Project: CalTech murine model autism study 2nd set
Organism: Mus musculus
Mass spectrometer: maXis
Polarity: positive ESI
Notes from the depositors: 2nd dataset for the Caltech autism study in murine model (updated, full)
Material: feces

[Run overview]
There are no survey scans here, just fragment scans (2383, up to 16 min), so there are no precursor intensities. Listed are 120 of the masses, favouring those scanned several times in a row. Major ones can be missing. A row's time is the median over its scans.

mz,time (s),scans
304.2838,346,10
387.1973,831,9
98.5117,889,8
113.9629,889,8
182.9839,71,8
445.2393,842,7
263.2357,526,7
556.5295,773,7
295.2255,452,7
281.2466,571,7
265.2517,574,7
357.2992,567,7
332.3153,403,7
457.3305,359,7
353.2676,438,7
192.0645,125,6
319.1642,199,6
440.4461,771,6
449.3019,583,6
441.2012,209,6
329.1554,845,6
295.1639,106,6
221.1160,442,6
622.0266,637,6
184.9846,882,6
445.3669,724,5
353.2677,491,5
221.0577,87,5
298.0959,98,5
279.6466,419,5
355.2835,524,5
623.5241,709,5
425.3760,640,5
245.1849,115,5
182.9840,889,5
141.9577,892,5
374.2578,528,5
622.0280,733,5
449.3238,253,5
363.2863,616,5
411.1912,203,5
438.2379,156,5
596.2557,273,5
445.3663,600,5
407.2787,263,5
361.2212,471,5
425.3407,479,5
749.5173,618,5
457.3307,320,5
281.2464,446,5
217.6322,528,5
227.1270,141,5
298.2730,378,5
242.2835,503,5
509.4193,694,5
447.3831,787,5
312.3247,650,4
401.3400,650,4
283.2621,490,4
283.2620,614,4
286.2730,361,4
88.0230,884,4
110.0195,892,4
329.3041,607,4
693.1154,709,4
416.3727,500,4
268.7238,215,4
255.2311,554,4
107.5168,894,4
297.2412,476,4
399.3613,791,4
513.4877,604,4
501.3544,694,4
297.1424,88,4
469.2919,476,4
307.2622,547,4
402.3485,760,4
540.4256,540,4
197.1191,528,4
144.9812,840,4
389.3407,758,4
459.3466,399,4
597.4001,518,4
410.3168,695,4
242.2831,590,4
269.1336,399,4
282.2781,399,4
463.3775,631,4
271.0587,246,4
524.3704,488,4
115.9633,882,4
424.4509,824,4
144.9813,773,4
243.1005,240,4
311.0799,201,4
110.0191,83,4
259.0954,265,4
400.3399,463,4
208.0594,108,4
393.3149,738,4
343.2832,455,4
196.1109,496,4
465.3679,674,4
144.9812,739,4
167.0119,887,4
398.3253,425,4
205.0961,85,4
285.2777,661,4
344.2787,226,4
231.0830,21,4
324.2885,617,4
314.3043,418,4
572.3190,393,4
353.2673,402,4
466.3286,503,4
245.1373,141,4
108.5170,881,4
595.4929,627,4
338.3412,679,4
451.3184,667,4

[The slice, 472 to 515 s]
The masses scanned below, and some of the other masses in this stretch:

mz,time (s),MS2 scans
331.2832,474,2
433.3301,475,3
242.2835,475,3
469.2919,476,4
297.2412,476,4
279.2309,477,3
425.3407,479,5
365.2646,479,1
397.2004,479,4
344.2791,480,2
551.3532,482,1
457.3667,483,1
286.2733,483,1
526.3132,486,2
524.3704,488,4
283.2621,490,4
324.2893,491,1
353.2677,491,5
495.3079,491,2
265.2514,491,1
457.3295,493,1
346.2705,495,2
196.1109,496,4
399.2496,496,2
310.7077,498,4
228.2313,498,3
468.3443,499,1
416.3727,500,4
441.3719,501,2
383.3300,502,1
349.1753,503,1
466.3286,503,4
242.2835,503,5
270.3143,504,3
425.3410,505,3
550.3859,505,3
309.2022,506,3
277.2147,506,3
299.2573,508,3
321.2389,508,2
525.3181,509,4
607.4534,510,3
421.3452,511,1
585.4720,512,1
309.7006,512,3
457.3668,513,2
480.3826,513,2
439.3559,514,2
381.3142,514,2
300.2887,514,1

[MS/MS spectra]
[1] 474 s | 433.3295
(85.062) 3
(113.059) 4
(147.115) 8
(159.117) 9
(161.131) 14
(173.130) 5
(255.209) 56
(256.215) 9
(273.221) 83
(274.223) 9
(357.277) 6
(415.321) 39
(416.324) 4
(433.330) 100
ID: Composition C27H45O4+; not identified further. Estimated probability 1.00.
Peak assignments:
433.330 = precursor
415.321 = C27H43O3+
357.277 = C24H37O2+
273.221 = C19H29O+
255.209 = C19H27+
161.131 = C12H17+
159.117 = C12H15+
113.059 = C6H9O2+

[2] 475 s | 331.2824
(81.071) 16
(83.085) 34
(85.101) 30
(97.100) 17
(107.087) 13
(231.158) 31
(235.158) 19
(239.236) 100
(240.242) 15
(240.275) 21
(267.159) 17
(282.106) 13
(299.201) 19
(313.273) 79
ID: Ion C19H39O4+, likely [M+H]+ of C19H38O4; structure open. Estimated probability 0.70.
Peak assignments:
313.273 = C19H37O3+
239.236 = C16H31O+
231.158 = C12H23O4+
97.100 = C7H13+
85.101 = C6H13+
83.085 = C6H11+

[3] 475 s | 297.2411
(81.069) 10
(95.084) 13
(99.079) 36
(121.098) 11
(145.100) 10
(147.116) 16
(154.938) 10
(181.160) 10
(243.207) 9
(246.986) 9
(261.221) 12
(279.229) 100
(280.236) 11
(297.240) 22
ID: Composition C18H33O3+; not identified further. Estimated probability 1.00. Class: Fatty Acyls.
Peak assignments:
297.240 = precursor
279.229 = C18H31O2+
261.221 = C18H29O+
147.116 = C11H15+
145.100 = C11H13+
99.079 = C6H11O+
81.069 = C6H9+

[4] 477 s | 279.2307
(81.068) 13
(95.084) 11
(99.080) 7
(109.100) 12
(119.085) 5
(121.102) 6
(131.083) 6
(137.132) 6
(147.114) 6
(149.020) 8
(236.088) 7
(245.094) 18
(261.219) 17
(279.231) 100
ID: Composition C18H31O2+; not identified further.

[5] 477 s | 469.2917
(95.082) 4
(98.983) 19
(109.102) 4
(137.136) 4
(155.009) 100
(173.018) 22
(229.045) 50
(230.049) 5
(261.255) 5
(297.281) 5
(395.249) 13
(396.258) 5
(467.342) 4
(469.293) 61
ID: [M+H]+ of LPG O-16:1, C22H45O8P. Estimated probability 0.90.
Peak assignments:
469.293 = precursor
261.255 = C19H33+
229.045 = C6H14O7P+
155.009 = C3H8O5P+
109.102 = C8H13+
98.983 = H4O4P+

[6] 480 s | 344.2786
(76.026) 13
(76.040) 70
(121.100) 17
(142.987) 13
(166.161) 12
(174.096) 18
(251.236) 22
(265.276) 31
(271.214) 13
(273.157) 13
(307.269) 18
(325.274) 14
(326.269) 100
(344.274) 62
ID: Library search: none. Formula candidates: C19H38NO4+, score 0.93. The first would be C19H37NO4 as [M+H]+. If C19H38NO4+: fragment formulas: 326.269 C19H36NO3+, 251.236 C17H31O+, 121.100 C9H13+, 76.040 C2H6NO2+. Precursor loses H2O to 326.269.

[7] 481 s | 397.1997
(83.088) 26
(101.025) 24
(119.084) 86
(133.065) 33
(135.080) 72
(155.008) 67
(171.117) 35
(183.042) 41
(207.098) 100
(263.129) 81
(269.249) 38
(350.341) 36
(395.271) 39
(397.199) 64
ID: Ion formula probably C24H29O5+. Some main peaks are unassigned, so the spectrum may be mixed.

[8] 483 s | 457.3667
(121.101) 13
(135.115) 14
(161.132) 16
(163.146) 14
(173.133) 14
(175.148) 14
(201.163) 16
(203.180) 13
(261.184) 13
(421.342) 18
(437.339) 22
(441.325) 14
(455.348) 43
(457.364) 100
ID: Composition C30H49O3+; not identified further. Estimated probability 1.00.
Peak assignments:
457.364 = precursor
421.342 = C30H45O+
261.184 = C17H25O2+
201.163 = C15H21+
175.148 = C13H19+
163.146 = C12H19+
161.132 = C12H17+
121.101 = C9H13+

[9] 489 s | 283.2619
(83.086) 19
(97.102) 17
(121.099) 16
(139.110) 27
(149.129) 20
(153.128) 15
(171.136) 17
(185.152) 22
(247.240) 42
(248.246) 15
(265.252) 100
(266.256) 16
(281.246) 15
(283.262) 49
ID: Composition C18H35O2+; not identified further. Estimated probability 1.00.
Peak assignments:
283.262 = precursor
265.252 = C18H33O+
247.240 = C18H31+
185.152 = C11H21O2+
171.136 = C10H19O2+
139.110 = C9H15O+
97.102 = C7H13+
83.086 = C6H11+

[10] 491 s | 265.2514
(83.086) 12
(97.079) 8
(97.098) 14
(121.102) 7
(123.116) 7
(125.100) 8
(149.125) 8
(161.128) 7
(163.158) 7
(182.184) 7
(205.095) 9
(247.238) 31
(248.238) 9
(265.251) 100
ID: Composition C18H33O+; not identified further.

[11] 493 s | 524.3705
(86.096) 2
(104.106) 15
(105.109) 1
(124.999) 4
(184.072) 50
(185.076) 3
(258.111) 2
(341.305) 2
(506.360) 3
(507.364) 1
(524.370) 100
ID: Level 3: LPC 18:0 | C26H54NO7P | [M+H]+.
Peak assignments:
524.370 = precursor
506.360 = C26H53NO6P+
184.072 = C5H15NO4P+
124.999 = C2H6O4P+
104.106 = C5H14NO+

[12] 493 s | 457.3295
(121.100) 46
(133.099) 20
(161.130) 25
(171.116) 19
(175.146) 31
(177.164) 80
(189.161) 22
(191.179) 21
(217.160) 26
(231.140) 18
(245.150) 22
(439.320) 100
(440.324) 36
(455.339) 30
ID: Composition C29H45O4+; not identified further. A better scan would help confirm this.

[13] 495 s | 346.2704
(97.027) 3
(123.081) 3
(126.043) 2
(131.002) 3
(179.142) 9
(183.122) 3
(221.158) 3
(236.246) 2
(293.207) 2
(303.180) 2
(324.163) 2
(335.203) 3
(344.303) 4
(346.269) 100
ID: Ion formula probably C20H37NNaO2+. This ion alone may not settle the call.

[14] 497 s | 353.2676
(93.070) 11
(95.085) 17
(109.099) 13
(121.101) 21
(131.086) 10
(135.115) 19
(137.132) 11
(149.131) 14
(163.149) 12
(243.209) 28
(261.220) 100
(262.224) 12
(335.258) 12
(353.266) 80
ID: Tentatively the lipid MG 18:3 (C21H36O4, [M+H]+). Estimated probability 0.52.
Peak assignments:
353.266 = precursor
335.258 = C21H35O3+
261.220 = C18H29O+
243.209 = C18H27+
137.132 = C10H17+
135.115 = C10H15+
131.086 = C10H11+
121.101 = C9H13+
95.085 = C7H11+
93.070 = C7H9+

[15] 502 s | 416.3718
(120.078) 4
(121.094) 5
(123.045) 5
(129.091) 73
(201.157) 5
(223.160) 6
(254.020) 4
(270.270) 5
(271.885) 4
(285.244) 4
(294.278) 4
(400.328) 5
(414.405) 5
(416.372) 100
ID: Ion formula probably C24H50NO4+. Estimated probability 0.73. Class: Fatty Acyls.
Peak assignments:
416.372 = precursor
129.091 = C7H13O2+

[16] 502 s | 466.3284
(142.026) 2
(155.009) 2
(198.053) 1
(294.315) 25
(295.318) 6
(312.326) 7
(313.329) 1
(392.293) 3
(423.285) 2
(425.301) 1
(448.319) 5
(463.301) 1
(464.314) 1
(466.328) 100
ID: Ion C23H49NO6P+, likely [M+H]+ of C23H48NO6P; structure open. Estimated probability 0.96.
Possible structures for C23H48NO6P [M+H]+ (probability):
CCCCCCCCC=CCCCCCCCCNCCOP(=O)(O)OCC(O)CO (in silico) 0.09
not listed 0.91
Peak assignments:
466.328 = precursor
448.319 = C23H47NO5P+
425.301 = C21H46O6P+
423.285 = C21H44O6P+
392.293 = C20H43NO4P+
312.326 = C20H42NO+
294.315 = C20H40N+
155.009 = C3H8O5P+
142.026 = C2H9NO4P+

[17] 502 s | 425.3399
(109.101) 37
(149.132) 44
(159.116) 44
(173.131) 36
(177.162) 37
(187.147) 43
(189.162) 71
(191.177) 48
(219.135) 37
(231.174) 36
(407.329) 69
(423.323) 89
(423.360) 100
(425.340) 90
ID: Ion formula probably C29H45O2+. Estimated probability 0.78.
Peak assignments:
425.340 = precursor
407.329 = C29H43O+
231.174 = C16H23O+
219.135 = C14H19O2+
191.177 = C14H23+
189.162 = C14H21+
187.147 = C14H19+
177.162 = C13H21+
173.131 = C13H17+
159.116 = C12H15+
149.132 = C11H17+
109.101 = C8H13+

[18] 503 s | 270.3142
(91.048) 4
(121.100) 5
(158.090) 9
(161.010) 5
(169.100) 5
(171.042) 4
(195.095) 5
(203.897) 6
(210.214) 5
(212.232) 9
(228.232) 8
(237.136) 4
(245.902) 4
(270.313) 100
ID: Ion formula probably C18H40N+.

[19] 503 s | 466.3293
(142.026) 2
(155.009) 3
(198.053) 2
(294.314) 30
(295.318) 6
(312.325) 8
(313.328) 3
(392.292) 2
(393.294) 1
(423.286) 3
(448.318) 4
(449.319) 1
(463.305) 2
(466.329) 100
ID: Ion C23H49NO6P+, likely [M+H]+ of C23H48NO6P; structure open. Estimated probability 0.97.
Possible structures for C23H48NO6P [M+H]+ (probability):
CCCCCCCCC=CCCCCCCCCNCCOP(=O)(O)OCC(O)CO (in silico) 0.09
not listed 0.91
Peak assignments:
466.329 = precursor
448.318 = C23H47NO5P+
423.286 = C21H44O6P+
392.292 = C20H43NO4P+
312.325 = C20H42NO+
294.314 = C20H40N+
155.009 = C3H8O5P+
142.026 = C2H9NO4P+

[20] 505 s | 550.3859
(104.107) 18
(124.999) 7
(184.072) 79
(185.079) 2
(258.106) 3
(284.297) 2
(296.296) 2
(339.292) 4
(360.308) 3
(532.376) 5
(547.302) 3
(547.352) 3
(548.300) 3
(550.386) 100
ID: [M+H]+ of LPC 20:1, C28H56NO7P (rule-based lipid annotation). Double-bond position and branching are not determined.
Peak assignments:
550.386 = precursor
532.376 = C28H55NO6P+
184.072 = C5H15NO4P+
124.999 = C2H6O4P+
104.107 = C5H14NO+

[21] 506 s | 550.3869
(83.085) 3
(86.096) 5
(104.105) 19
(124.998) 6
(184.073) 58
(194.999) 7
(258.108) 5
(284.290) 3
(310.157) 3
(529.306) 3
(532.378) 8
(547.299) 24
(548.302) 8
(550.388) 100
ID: Lipid: LPC 20:1 (C28H56NO7P, [M+H]+).
Peak assignments:
550.388 = precursor
258.108 = C8H21NO6P+
184.073 = C5H15NO4P+
124.998 = C2H6O4P+
86.096 = C5H12N+
83.085 = C6H11+

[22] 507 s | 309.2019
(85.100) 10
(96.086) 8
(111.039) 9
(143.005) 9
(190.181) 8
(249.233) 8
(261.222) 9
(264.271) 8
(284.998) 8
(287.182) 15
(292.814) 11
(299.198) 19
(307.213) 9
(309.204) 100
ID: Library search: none. No confident formula. Fragments with one fitting formula: 85.100 C6H13+.

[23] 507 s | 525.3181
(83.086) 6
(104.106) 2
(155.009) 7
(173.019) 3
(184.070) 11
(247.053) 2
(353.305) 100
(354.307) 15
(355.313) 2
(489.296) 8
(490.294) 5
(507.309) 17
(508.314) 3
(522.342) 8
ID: Tentatively the lipid LPG 19:1 (C25H49O9P, [M+H]+). Estimated probability 0.58.
Peak assignments:
507.309 = C25H48O8P+
489.296 = C25H46O7P+
353.305 = C22H41O3+
155.009 = C3H8O5P+
83.086 = C6H11+

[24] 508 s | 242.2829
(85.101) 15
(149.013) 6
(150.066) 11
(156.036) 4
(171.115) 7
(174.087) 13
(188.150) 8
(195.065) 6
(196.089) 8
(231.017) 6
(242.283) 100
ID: Composition C16H36N+; not identified further.

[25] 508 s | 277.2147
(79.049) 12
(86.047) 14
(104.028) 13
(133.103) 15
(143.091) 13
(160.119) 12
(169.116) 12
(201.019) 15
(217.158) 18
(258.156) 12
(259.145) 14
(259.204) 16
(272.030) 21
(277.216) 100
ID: Ion formula probably C18H29O2+. Some main peaks are unassigned, so the spectrum may be mixed.

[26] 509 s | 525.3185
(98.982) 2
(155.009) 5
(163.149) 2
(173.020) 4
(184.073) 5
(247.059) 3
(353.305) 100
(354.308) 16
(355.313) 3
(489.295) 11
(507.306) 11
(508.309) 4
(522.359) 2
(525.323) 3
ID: Tentatively the lipid LPG 19:1 (C25H49O9P, [M+H]+). Estimated probability 0.59.
Peak assignments:
507.306 = C25H48O8P+
489.295 = C25H46O7P+
353.305 = C22H41O3+
173.020 = C3H10O6P+
155.009 = C3H8O5P+

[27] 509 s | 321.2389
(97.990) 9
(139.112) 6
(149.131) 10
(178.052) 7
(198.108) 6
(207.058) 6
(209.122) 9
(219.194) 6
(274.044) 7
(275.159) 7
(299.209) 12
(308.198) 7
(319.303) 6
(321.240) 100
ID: Composition C18H34NaO3+; not identified further. This ion alone may not settle the call.

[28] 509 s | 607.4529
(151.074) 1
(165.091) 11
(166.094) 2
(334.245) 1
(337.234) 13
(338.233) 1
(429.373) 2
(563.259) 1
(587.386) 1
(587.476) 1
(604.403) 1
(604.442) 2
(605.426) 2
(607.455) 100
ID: Ion formula probably C34H64NaO7+.
Peak assignments:
607.455 = precursor
165.091 = C10H13O2+
151.074 = C9H11O2+

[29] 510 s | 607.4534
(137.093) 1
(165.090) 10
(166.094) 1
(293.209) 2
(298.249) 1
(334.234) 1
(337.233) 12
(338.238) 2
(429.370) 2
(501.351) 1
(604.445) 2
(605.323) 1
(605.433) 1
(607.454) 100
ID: Ion formula probably C34H64NaO7+.
Peak assignments:
607.454 = precursor
429.370 = C27H50NaO2+
337.233 = C18H34NaO4+
165.090 = C10H13O2+
137.093 = C7H14NaO+

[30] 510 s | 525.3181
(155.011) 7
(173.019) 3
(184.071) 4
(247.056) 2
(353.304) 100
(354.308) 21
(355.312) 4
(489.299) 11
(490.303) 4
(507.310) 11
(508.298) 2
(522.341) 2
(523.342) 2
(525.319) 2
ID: Tentatively the lipid LPG 19:1 (C25H49O9P, [M+H]+). Estimated probability 0.59.
Peak assignments:
525.319 = precursor
353.304 = C22H41O3+

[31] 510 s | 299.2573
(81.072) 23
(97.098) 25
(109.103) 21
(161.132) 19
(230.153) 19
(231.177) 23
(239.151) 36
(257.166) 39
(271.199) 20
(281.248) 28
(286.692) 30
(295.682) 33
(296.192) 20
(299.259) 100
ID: Ion formula probably C18H35O3+.

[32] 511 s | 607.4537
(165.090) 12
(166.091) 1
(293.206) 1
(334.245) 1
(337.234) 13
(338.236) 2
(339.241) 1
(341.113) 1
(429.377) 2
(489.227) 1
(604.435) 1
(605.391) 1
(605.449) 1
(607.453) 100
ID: Ion formula probably C34H64NaO7+.
Peak assignments:
607.453 = precursor
293.206 = C16H30NaO3+
165.090 = C10H13O2+

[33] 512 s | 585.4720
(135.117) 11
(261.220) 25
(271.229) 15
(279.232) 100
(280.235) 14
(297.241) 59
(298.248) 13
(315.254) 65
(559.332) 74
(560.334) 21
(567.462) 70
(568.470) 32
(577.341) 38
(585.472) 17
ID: Ion formula probably C34H65O7+. A better scan would help confirm this.

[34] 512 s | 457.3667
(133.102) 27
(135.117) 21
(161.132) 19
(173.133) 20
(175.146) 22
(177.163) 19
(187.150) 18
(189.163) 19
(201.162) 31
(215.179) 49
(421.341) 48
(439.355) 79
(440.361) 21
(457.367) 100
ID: Ion C30H49O3+, likely [M+H]+ of C30H48O3; structure open. Estimated probability 0.84.
Peak assignments:
457.367 = precursor
439.355 = C30H47O2+
215.179 = C16H23+
201.162 = C15H21+
189.163 = C14H21+
177.163 = C13H21+
173.133 = C13H17+
161.132 = C12H17+
135.117 = C10H15+
133.102 = C10H13+

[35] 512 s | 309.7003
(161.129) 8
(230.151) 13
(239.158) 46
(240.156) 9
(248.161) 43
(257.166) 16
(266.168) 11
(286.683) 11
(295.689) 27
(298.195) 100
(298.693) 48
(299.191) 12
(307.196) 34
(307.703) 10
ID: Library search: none. No confident formula.

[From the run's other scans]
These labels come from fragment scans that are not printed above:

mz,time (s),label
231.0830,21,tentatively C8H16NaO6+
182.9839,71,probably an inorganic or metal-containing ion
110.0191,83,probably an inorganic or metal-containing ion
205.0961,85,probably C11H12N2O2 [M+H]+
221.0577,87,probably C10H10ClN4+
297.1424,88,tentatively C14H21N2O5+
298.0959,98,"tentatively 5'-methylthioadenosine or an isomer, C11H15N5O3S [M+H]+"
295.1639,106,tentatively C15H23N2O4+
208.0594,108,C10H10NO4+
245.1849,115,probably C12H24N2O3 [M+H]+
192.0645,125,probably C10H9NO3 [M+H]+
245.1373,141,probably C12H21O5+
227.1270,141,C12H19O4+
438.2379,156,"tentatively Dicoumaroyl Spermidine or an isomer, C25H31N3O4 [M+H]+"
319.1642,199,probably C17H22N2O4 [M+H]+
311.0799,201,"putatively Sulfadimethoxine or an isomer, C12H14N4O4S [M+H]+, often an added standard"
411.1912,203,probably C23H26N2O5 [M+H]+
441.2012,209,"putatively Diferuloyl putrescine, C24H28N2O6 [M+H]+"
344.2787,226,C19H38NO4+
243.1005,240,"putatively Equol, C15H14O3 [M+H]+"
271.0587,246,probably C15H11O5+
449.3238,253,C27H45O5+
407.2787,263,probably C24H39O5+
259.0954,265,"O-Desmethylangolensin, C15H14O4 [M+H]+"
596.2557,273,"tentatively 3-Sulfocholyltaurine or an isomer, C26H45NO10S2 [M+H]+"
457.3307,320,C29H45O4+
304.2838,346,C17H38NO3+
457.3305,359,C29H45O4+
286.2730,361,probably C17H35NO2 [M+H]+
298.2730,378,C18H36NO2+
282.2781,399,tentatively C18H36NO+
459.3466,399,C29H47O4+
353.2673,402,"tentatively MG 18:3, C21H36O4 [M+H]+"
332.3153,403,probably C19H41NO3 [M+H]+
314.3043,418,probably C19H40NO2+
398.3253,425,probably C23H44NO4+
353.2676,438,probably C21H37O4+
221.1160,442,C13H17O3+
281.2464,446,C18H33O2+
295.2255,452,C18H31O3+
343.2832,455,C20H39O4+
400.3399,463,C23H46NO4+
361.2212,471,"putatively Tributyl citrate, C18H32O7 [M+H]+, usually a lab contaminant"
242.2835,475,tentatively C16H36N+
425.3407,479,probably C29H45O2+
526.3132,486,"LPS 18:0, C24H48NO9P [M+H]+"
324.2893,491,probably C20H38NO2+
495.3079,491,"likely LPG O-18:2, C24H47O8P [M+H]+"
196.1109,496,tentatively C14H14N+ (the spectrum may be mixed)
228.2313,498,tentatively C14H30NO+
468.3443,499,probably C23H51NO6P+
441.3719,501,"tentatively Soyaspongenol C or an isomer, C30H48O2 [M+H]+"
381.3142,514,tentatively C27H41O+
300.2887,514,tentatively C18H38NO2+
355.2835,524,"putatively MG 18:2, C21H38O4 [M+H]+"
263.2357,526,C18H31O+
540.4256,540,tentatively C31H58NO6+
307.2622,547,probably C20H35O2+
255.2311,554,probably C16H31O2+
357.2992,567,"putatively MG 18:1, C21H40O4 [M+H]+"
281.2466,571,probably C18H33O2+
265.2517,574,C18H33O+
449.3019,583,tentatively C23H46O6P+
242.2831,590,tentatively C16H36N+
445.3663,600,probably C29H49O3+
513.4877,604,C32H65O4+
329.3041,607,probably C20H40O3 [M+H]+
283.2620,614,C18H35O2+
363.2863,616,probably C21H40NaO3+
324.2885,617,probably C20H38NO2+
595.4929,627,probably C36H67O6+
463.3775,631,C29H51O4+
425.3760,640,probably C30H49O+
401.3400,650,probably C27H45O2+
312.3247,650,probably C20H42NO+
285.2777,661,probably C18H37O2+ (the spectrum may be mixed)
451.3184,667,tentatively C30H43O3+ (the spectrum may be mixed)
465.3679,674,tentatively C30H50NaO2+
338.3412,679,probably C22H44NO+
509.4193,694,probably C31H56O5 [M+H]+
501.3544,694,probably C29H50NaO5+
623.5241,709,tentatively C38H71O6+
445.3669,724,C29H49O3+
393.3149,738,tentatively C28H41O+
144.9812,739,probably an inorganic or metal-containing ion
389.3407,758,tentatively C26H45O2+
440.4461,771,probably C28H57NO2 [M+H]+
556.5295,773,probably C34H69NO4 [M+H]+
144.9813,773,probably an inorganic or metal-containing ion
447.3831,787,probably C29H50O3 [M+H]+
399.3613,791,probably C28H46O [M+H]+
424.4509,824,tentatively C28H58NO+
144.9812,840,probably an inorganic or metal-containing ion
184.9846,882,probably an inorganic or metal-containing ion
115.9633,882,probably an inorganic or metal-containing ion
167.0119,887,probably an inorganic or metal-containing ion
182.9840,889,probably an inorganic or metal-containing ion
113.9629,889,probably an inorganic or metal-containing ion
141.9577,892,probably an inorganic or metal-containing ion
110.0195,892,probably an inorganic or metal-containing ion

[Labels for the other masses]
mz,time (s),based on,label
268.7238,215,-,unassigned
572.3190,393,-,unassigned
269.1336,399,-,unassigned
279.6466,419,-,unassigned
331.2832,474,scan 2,probably C19H38O4 [M+H]+
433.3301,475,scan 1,C27H45O4+
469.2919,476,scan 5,"LPG O-16:1, C22H45O8P [M+H]+"
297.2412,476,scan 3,C18H33O3+
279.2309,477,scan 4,probably C18H31O2+
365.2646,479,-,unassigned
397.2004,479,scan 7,tentatively C24H29O5+ (the spectrum may be mixed)
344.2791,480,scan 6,unassigned
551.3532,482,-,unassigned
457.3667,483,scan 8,C30H49O3+
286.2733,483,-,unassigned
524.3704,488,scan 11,"LPC 18:0, C26H54NO7P [M+H]+"
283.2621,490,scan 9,C18H35O2+
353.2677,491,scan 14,"tentatively MG 18:3, C21H36O4 [M+H]+"
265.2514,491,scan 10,probably C18H33O+
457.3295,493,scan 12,probably C29H45O4+
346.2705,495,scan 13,tentatively C20H37NNaO2+
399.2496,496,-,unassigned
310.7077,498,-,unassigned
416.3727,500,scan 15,tentatively C24H50NO4+
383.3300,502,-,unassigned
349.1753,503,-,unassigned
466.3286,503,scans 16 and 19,probably C23H48NO6P [M+H]+
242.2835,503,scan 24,probably C16H36N+
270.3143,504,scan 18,tentatively C18H40N+
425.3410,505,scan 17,tentatively C29H45O2+
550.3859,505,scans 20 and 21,"LPC 20:1, C28H56NO7P [M+H]+"
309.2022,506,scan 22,unassigned
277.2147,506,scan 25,tentatively C18H29O2+ (the spectrum may be mixed)
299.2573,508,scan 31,tentatively C18H35O3+
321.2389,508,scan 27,probably C18H34NaO3+
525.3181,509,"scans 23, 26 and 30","tentatively LPG 19:1, C25H49O9P [M+H]+"
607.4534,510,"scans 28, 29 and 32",tentatively C34H64NaO7+
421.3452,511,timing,probably [M+H-2H2O]+ of the molecule that gives 457.3668 (C30H48O3)
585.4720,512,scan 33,tentatively C34H65O7+
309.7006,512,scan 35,unassigned
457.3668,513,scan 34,probably C30H48O3 [M+H]+
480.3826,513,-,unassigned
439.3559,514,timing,probably [M+H-H2O]+ of the molecule that gives 457.3668 (C30H48O3)
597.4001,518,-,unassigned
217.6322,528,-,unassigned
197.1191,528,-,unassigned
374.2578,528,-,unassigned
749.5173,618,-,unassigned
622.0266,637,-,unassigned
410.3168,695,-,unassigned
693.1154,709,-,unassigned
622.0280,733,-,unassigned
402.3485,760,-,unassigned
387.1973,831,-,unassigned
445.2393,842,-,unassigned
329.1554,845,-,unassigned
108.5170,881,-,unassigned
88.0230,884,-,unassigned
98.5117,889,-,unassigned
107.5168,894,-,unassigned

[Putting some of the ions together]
- At 513 s, 3 masses probably come from one molecule, C30H48O3: 457.3668 [M+H]+, 439.3559 [M+H-H2O]+ and 421.3452 [M+H-2H2O]+.